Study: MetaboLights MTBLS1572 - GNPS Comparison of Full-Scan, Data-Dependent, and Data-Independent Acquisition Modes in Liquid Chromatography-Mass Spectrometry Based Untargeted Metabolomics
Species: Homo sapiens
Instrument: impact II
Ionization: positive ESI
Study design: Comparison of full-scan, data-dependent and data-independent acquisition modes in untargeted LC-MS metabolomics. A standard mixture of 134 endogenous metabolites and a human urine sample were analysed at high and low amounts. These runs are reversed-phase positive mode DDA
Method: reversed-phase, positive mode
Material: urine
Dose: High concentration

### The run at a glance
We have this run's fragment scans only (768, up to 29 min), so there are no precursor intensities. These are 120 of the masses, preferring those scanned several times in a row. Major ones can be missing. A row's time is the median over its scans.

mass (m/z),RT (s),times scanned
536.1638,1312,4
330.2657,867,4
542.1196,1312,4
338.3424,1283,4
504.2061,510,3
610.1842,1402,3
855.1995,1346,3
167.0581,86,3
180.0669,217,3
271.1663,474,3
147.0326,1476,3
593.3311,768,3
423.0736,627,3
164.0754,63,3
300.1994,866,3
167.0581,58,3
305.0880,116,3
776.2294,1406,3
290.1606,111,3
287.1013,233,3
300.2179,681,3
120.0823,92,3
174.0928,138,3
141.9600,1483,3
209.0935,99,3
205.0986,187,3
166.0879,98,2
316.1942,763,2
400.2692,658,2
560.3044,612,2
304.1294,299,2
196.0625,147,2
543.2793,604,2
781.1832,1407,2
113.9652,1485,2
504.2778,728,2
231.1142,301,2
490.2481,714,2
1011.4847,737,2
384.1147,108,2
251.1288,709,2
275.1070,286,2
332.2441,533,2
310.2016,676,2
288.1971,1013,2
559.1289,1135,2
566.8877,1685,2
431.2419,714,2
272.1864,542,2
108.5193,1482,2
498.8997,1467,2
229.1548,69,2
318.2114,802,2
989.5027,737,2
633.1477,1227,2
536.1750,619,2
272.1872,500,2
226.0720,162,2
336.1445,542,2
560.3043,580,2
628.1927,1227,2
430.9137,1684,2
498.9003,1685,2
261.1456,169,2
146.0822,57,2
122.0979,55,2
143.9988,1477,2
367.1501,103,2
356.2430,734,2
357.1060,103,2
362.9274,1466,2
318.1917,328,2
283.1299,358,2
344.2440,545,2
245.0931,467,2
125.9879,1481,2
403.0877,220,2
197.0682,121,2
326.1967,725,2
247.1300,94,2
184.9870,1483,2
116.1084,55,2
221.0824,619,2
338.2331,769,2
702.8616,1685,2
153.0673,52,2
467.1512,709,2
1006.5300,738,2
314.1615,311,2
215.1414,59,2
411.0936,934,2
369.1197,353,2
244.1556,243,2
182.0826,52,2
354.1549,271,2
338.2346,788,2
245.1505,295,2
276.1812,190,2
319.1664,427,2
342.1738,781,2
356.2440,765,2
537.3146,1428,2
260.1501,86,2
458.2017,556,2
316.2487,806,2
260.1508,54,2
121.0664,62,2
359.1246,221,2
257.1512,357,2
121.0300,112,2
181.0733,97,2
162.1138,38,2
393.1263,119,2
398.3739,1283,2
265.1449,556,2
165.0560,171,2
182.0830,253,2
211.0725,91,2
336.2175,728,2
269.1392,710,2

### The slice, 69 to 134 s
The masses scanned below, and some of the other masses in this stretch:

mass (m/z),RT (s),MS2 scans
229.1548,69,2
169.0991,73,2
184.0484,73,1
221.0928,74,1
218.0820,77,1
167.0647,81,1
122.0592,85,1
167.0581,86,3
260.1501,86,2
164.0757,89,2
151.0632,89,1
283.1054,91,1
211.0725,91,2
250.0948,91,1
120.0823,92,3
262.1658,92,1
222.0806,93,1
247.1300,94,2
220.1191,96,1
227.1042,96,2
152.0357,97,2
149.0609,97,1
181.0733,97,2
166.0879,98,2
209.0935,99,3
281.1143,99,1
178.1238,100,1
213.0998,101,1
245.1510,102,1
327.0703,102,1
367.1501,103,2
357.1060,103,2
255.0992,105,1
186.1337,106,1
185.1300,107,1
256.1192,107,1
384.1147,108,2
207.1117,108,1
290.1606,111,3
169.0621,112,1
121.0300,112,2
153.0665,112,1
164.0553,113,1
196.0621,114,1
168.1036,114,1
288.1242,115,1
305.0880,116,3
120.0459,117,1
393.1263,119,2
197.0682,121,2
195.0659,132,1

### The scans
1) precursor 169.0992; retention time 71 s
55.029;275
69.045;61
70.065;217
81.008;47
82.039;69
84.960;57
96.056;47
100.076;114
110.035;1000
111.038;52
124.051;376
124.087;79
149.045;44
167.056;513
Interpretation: By mass alone: 70.065 C4H8N+, 69.045 C3H5N2+. Commonly read as 70.065 (proline immonium), though other structures fit.

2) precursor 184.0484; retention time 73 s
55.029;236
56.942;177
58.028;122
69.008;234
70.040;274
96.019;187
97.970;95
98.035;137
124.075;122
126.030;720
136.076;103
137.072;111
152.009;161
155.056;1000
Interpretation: C5H6N5O3+; most likely C5H5N5O3 as [M+H]+. No structure assigned.
Chance of each structure for C5H5N5O3 [M+H]+:
1-amino-7,9-dihydro-3H-purine-2,6,8-trione, Nn1c(=O)[nH]c2[nH]c(=O)[nH]c2c1=O 39%
none of these 61%
Peaks:
126.030 C4H4N3O2+
98.035 C3H4N3O+
96.019 C3H2N3O+
69.008 C2HN2O+
58.028 C2H4NO+
55.029 C2H3N2+

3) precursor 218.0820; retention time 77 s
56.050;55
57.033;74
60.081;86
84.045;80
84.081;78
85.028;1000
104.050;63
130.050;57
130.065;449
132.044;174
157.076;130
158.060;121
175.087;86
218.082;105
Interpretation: Candidate ion formulas, none certain: C12H12NO3+ 0.65. If right, neutral C12H11NO3, [M+H]+. If C12H12NO3+: fragment formulas: 158.060 C10H8NO+, 132.044 C8H6NO+, 130.065 C9H8N+, 130.050 C5H8NO3+, 104.050 C7H6N+, 85.028 C4H5O2+, 84.045 C4H6NO+, 57.033 C3H5O+, 56.050 C3H6N+. Mass differences fit C2H4O2 to 158.060.

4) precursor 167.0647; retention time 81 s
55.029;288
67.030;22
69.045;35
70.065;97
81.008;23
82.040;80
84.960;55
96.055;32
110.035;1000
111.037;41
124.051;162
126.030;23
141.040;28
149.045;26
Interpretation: By mass alone: 55.029 C2H3N2+.

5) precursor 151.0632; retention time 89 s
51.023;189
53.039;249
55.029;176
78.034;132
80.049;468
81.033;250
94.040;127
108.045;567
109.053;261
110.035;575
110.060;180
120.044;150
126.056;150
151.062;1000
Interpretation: Ion formula probably C6H7N4O+.
Peaks:
151.062 precursor
110.035 C4H4N3O+
94.040 C4H4N3+
80.049 C5H6N+
78.034 C5H4N+
55.029 C2H3N2+
53.039 C4H5+
51.023 C4H3+

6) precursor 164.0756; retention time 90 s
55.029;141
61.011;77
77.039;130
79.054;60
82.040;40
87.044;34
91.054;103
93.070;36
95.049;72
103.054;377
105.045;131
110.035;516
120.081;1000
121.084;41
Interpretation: Ion formula probably C6H14NO2S+. This spectrum alone may not be enough to confirm it. Much of the strong signal is not assigned to this ion.

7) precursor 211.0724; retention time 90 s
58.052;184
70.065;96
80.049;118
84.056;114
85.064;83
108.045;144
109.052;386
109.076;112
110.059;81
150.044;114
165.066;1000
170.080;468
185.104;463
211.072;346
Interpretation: C9H11N2O4+; most likely C9H10N2O4 as [M+H]+. No structure assigned. Class: Carboxylic acids and derivatives.
Chance of each structure for C9H10N2O4 [M+H]+:
2-[(1-methyl-6-oxopyridine-3-carbonyl)amino]acetic acid, Cn1cc(C(=O)NCC(=O)O)ccc1=O 23%
none of these 77%
Peaks:
211.072 precursor
165.066 C8H9N2O2+
110.059 C6H8NO+
109.076 C6H9N2+
108.045 C6H6NO+
85.064 C5H9O+
80.049 C5H6N+
70.065 C4H8N+

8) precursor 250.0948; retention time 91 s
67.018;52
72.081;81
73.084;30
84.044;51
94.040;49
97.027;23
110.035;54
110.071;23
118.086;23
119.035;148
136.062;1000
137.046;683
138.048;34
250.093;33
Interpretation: C10H12N5O3+; most likely C10H11N5O3 as [M+H]+. No structure assigned.
Chance of each structure for C10H11N5O3 [M+H]+:
Nc1ncnc2c1ncn2C1OC(CO)C2OC21 11%
Nc1ncnc2c1ncn2C1C=C(O)C(CO)O1 (in silico) 7%
Nc1ncnc2c1ncn2C1OC(CO)=CC1O 6%
2-(6-aminopurin-9-yl)-5-methylideneoxolane-3,4-diol, C=C1OC(n2cnc3c(N)ncnc32)C(O)C1O 3%
none of these 73%
Peaks:
250.093 precursor
137.046 C5H5N4O+
136.062 C5H6N5+
119.035 C5H3N4+
110.035 C4H4N3O+
94.040 C4H4N3+
84.044 C4H6NO+
67.018 C4H3O+

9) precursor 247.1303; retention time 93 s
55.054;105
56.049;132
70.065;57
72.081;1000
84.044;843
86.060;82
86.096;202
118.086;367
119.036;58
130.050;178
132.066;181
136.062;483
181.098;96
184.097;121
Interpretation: [M+H]+ of C10H18N2O5; best candidate, uncertain: gamma-glutamylvaline, CC(C)C(NC(=O)CCC(N)C(=O)O)C(=O)O. Class: Carboxylic acids and derivatives.
Chance of each structure for C10H18N2O5 [M+H]+:
gamma-glutamylvaline, CC(C)C(NC(=O)CCC(N)C(=O)O)C(=O)O 67%
2-amino-5-[[(1S)-1-carboxybutyl]amino]-5-oxopentanoic acid, CCCC(NC(=O)CCC(N)C(=O)O)C(=O)O 4%
none of these 29%
Peaks:
184.097 C9H14NO3+
181.098 C9H13N2O2+
132.066 C5H10NO3+
130.050 C5H8NO3+
118.086 C5H12NO2+
86.096 C5H12N+
86.060 C4H8NO+
84.044 C4H6NO+
72.081 C4H10N+
70.065 C4H8N+
56.049 C3H6N+
55.054 C4H7+

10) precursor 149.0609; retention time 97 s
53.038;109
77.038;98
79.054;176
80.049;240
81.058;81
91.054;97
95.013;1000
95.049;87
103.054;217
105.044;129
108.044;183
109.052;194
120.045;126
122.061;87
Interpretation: C9H9O2+; most likely C9H8O2 as [M+H]+. No structure assigned.
Peaks:
103.054 C8H7+
95.049 C6H7O+
95.013 C5H3O2+
91.054 C7H7+
79.054 C6H7+
77.038 C6H5+
53.038 C4H5+

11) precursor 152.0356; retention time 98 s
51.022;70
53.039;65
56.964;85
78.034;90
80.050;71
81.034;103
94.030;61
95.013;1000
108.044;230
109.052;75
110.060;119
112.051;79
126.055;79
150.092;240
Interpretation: Ion formula probably C7H6NO3+. This ion alone may not settle the call.
Peaks:
108.044 C6H6NO+
95.013 C5H3O2+
94.030 C5H4NO+
81.034 C5H5O+
80.050 C5H6N+
78.034 C5H4N+
53.039 C4H5+
51.022 C4H3+

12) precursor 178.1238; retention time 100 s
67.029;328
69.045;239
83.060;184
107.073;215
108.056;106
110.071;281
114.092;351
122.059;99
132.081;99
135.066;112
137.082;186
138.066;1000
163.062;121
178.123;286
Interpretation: Ion formula probably C11H16NO+. Much of the strong signal is not assigned to this ion.

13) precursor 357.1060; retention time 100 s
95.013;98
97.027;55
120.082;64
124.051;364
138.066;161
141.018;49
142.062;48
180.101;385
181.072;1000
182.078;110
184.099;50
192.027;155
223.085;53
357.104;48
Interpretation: Candidate ion formulas, none certain: C13H17N4O8+ 0.51. If right, neutral C13H16N4O8, [M+H]+. If C13H17N4O8+: peaks explained: 180.101 C10H14NO2+, 142.062 C5H8N3O2+, 141.018 C6H5O4+, 138.066 C6H8N3O+, 124.051 C5H6N3O+, 120.082 C8H10N+, 97.027 C5H5O2+, 95.013 C5H3O2+. Mass differences fit C6H8O6 to 181.072.

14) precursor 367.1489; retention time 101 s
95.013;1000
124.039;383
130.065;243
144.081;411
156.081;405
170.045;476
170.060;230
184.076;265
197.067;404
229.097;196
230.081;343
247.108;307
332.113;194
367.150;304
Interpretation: Probably not a sample metabolite as such: calcium adduct ion, CaC14H31O6S+.

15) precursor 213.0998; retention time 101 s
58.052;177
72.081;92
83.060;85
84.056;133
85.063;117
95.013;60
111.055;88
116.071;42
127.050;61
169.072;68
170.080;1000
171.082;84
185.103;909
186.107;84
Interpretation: Ion formula probably C8H13N4O3+. This spectrum alone may not be enough to confirm it.
Chance of each structure for C8H12N4O3 [M+H]+:
CN(C=O)c1c(N)n(C)c(=O)n(C)c1=O 44%
none of these 56%
Peaks:
185.103 C7H13N4O2+
169.072 C6H9N4O2+
127.050 C5H7N2O2+
116.071 C5H10NO2+
111.055 C5H7N2O+
95.013 C5H3O2+
84.056 C3H6N3+
83.060 C4H7N2+
72.081 C4H10N+

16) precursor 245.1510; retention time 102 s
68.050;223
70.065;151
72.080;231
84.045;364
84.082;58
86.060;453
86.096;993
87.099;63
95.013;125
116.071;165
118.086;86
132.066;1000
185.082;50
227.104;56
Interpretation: [M+H]+ of C11H20N2O4; a weak lead is CC(C)CC(N)C(=O)N1CC(O)CC1C(=O)O or something close to it. Class: Carboxylic acids and derivatives.
Peaks:
185.082 C9H13O4+
132.066 C5H10NO3+
118.086 C5H12NO2+
116.071 C5H10NO2+
95.013 C5H3O2+
86.096 C5H12N+
86.060 C4H8NO+
84.082 C5H10N+
84.045 C4H6NO+
72.080 C4H10N+
70.065 C4H8N+
68.050 C4H6N+

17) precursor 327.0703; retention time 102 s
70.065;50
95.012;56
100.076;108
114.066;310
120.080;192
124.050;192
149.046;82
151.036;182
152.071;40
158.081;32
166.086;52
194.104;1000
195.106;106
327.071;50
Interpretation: Mass differences fit C6H8O6 to 151.036. By mass alone: 70.065 C4H8N+.

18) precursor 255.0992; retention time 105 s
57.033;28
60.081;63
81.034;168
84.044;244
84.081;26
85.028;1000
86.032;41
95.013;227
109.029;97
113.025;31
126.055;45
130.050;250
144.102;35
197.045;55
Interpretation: Ion formula probably C11H15N2O5+.
Peaks:
197.045 C9H9O5+
130.050 C5H8NO3+
126.055 C6H8NO2+
109.029 C6H5O2+
95.013 C5H3O2+
85.028 C4H5O2+
84.044 C4H6NO+
81.034 C5H5O+
60.081 C3H10N+

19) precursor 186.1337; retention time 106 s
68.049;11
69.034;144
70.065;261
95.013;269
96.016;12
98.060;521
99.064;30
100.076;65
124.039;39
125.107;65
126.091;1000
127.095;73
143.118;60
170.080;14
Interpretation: [M+H]+ of C9H16N2O2, probably N-[3-(2-oxopyrrolidin-1-yl)propyl]acetamide, CC(=O)NCCCN1CCCC1=O. Class: Pyrrolidines. The selected precursor is its M+1 isotope peak.

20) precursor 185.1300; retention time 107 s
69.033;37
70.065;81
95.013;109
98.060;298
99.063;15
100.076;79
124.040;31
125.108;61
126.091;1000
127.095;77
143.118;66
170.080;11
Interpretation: [M+H]+ of C9H16N2O2, probably N-[3-(2-oxopyrrolidin-1-yl)propyl]acetamide, CC(=O)NCCCN1CCCC1=O. Class: Pyrrolidines.
Chance of each structure for C9H16N2O2 [M+H]+:
N-[3-(2-oxopyrrolidin-1-yl)propyl]acetamide, CC(=O)NCCCN1CCCC1=O 77%
none of these 23%
Peaks:
143.118 C7H15N2O+
126.091 C7H12NO+ (*CCCN1CCCC1=O)
125.108 C7H13N2+
100.076 C5H10NO+
98.060 C5H8NO+
95.013 C5H3O2+
70.065 C4H8N+ pyrrolinium (proline/pyrrolidine immonium)

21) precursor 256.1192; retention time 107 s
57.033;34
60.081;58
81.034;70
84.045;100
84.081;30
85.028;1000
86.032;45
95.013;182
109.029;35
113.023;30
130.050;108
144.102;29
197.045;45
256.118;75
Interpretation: [M+H]+ of C12H17NO5; best candidate, uncertain: 2-furoylcarnitine, C[N+](C)(C)CC(CC(=O)[O-])OC(=O)c1ccco1.
Chance of each structure for C12H17NO5 [M+H]+:
2-furoylcarnitine, C[N+](C)(C)CC(CC(=O)[O-])OC(=O)c1ccco1 62%
none of these 38%
Peaks:
256.118 precursor
197.045 C9H9O5+
130.050 C5H8NO3+
95.013 C5H3O2+
85.028 C4H5O2+
84.045 C4H6NO+
81.034 C5H5O+
60.081 C3H10N+

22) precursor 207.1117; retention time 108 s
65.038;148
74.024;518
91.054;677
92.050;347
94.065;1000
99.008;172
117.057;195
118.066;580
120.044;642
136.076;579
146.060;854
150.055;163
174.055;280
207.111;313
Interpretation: Appears at about the same time as scan 20, and together they fit one molecule, C9H16N2O2, as [M+H]+ there and [M+Na]+ here. [M+Na]+ of C9H16N2O2, probably N-[3-(2-oxopyrrolidin-1-yl)propyl]acetamide, CC(=O)NCCCN1CCCC1=O. Class: Pyrrolidines. This ion alone may not settle the call.
Peaks:
207.111 precursor
136.076 C8H10NO+
120.044 C7H6NO+
118.066 C8H8N+
94.065 C6H8N+
92.050 C6H6N+
91.054 C7H7+
74.024 C2H4NO2+
65.038 C5H5+

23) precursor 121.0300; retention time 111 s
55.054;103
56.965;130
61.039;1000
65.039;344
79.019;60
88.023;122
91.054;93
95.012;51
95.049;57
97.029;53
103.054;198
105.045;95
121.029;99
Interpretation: Ion formula C7H5O2+; adduct and structure open. Possibly formed in the source. Much of the strong signal is not assigned to this ion.

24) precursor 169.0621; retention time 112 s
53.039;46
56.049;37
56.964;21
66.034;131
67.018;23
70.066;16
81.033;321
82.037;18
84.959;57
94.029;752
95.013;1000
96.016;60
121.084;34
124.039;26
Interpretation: Ion formula probably C7H9N2O3+. This spectrum alone may not be enough to confirm it.
Peaks:
95.013 C5H3O2+
94.029 C5H4NO+
81.033 C5H5O+
66.034 C4H4N+
53.039 C4H5+

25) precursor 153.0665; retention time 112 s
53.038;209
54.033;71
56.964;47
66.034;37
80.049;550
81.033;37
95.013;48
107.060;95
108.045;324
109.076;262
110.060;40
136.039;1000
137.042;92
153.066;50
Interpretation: [M+H]+ of C7H8N2O2, probably N1-Methyl-4-pyridone-3-carboxamide, Cn1ccc(=O)c(C(N)=O)c1. Class: Pyridines and derivatives.
Chance of each structure for C7H8N2O2 [M+H]+:
N1-Methyl-4-pyridone-3-carboxamide, Cn1ccc(=O)c(C(N)=O)c1 76%
none of these 24%
Peaks:
153.066 precursor
136.039 C7H6NO2+
110.060 C6H8NO+
109.076 C6H9N2+
108.045 C6H6NO+
107.060 C6H7N2+
95.013 C5H3O2+
80.049 C5H6N+
54.033 C3H4N+
53.038 C4H5+

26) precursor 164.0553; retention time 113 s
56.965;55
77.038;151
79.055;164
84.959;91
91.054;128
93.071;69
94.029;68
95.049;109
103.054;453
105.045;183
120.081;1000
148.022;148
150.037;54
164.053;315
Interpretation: Candidate ion formulas, none certain: C9H10NS+ 0.29. By mass alone: 79.055 C6H7+.

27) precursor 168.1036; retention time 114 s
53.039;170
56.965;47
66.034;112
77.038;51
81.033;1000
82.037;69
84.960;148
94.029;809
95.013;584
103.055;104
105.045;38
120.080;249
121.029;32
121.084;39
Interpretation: Ion formula probably C9H14NO2+.
Peaks:
120.080 C8H10N+
103.055 C8H7+
95.013 C5H3O2+
94.029 C5H4NO+
81.033 C5H5O+
77.038 C6H5+
66.034 C4H4N+
53.039 C4H5+

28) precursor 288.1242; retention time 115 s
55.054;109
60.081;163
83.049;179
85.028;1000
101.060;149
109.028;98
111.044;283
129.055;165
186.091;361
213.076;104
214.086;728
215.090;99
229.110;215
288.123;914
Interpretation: Candidate ion formulas, none certain: C16H18NO4+ 0.80. If right, neutral C16H17NO4, [M+H]+. If C16H18NO4+: peaks explained: 214.086 C13H12NO2+, 186.091 C12H12NO+, 129.055 C6H9O3+, 111.044 C6H7O2+, 109.028 C6H5O2+, 101.060 C5H9O2+, 85.028 C4H5O2+, 83.049 C5H7O+, 60.081 C3H10N+, 55.054 C4H7+.

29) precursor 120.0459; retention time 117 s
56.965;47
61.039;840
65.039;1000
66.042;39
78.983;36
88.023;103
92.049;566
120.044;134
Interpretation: Ion formula probably C7H6NO+. Possibly formed in the source.
Peaks:
120.044 precursor
92.049 C6H6N+
65.039 C5H5+

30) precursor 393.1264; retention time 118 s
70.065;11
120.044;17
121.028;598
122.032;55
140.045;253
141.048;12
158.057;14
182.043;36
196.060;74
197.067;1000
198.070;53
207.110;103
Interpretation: The ion at 197.067 would be the monomer if this is a proton-bound dimer. Candidate ion formulas, none certain: C17H21N4O5S+ 0.18.

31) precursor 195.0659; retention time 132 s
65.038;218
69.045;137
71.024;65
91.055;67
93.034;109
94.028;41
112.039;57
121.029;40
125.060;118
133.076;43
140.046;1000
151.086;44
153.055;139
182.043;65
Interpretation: Ion formula probably C10H11O4+.
Peaks:
153.055 C8H9O3+
125.060 C7H9O2+
93.034 C6H5O+
91.055 C7H7+
65.038 C5H5+

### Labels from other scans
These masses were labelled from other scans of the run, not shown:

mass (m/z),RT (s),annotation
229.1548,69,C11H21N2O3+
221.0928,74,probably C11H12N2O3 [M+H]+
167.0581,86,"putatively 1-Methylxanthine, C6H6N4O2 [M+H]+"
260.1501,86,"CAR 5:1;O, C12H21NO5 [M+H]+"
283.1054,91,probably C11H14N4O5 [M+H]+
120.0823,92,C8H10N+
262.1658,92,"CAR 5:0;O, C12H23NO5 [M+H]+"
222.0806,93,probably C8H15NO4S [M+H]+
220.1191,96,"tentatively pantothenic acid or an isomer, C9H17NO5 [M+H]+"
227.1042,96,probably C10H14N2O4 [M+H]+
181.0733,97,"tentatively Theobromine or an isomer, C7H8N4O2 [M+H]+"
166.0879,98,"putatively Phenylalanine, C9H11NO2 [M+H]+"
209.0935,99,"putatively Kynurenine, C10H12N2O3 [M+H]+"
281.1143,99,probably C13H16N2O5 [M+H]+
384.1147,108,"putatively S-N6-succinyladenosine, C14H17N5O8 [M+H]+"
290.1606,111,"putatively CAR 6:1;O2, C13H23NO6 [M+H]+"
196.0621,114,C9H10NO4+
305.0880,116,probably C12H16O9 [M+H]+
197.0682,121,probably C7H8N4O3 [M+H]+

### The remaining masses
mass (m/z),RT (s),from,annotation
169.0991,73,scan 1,unknown
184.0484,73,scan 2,probably C5H5N5O3 [M+H]+
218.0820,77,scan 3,unknown
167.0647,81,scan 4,unknown
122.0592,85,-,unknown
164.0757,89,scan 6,tentatively C6H14NO2S+ (the spectrum may be mixed)
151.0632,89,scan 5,tentatively C6H7N4O+
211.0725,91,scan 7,probably C9H10N2O4 [M+H]+
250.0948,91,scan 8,probably C10H11N5O3 [M+H]+
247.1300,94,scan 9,"tentatively gamma-glutamylvaline, C10H18N2O5 [M+H]+"
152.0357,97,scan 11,tentatively C7H6NO3+
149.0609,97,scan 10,probably C9H8O2 [M+H]+
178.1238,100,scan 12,tentatively C11H16NO+ (the spectrum may be mixed)
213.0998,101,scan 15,tentatively C8H13N4O3+
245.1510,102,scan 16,"tentatively CC(C)CC(N)C(=O)N1CC(O)CC1C(=O)O or an isomer, C11H20N2O4 [M+H]+"
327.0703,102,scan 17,unknown
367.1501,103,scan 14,probably a calcium adduct ion
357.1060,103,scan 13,unknown
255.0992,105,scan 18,tentatively C11H15N2O5+
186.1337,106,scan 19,perhaps an isotope peak of C9H17N2O2+
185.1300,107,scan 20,"likely N-[3-(2-oxopyrrolidin-1-yl)propyl]acetamide, C9H16N2O2 [M+H]+"
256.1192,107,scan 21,"tentatively 2-furoylcarnitine, C12H17NO5 [M+H]+"
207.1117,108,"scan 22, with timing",probably [M+Na]+ of the molecule that gives 185.1300 (likely N-[3-(2-oxopyrrolidin-1-yl)propyl]acetamide)
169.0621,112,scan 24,tentatively C7H9N2O3+
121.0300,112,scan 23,probably C7H5O2+ (the spectrum may be mixed)
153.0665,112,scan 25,"likely N1-Methyl-4-pyridone-3-carboxamide, C7H8N2O2 [M+H]+"
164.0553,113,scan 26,unknown
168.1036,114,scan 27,tentatively C9H14NO2+
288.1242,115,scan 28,unknown
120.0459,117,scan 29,tentatively C7H6NO+
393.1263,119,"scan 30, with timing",probably [2M+H]+ of the molecule that gives 197.0682 (C7H8N4O3)
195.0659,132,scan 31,tentatively C10H11O4+

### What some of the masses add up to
- At 107 s, 2 masses probably come from one molecule, likely N-[3-(2-oxopyrrolidin-1-yl)propyl]acetamide (C9H16N2O2): 185.1300 [M+H]+ and 207.1117 [M+Na]+.
- At 121 s, 2 masses probably come from one molecule, C7H8N4O3: 197.0682 [M+H]+ and 393.1263 [2M+H]+.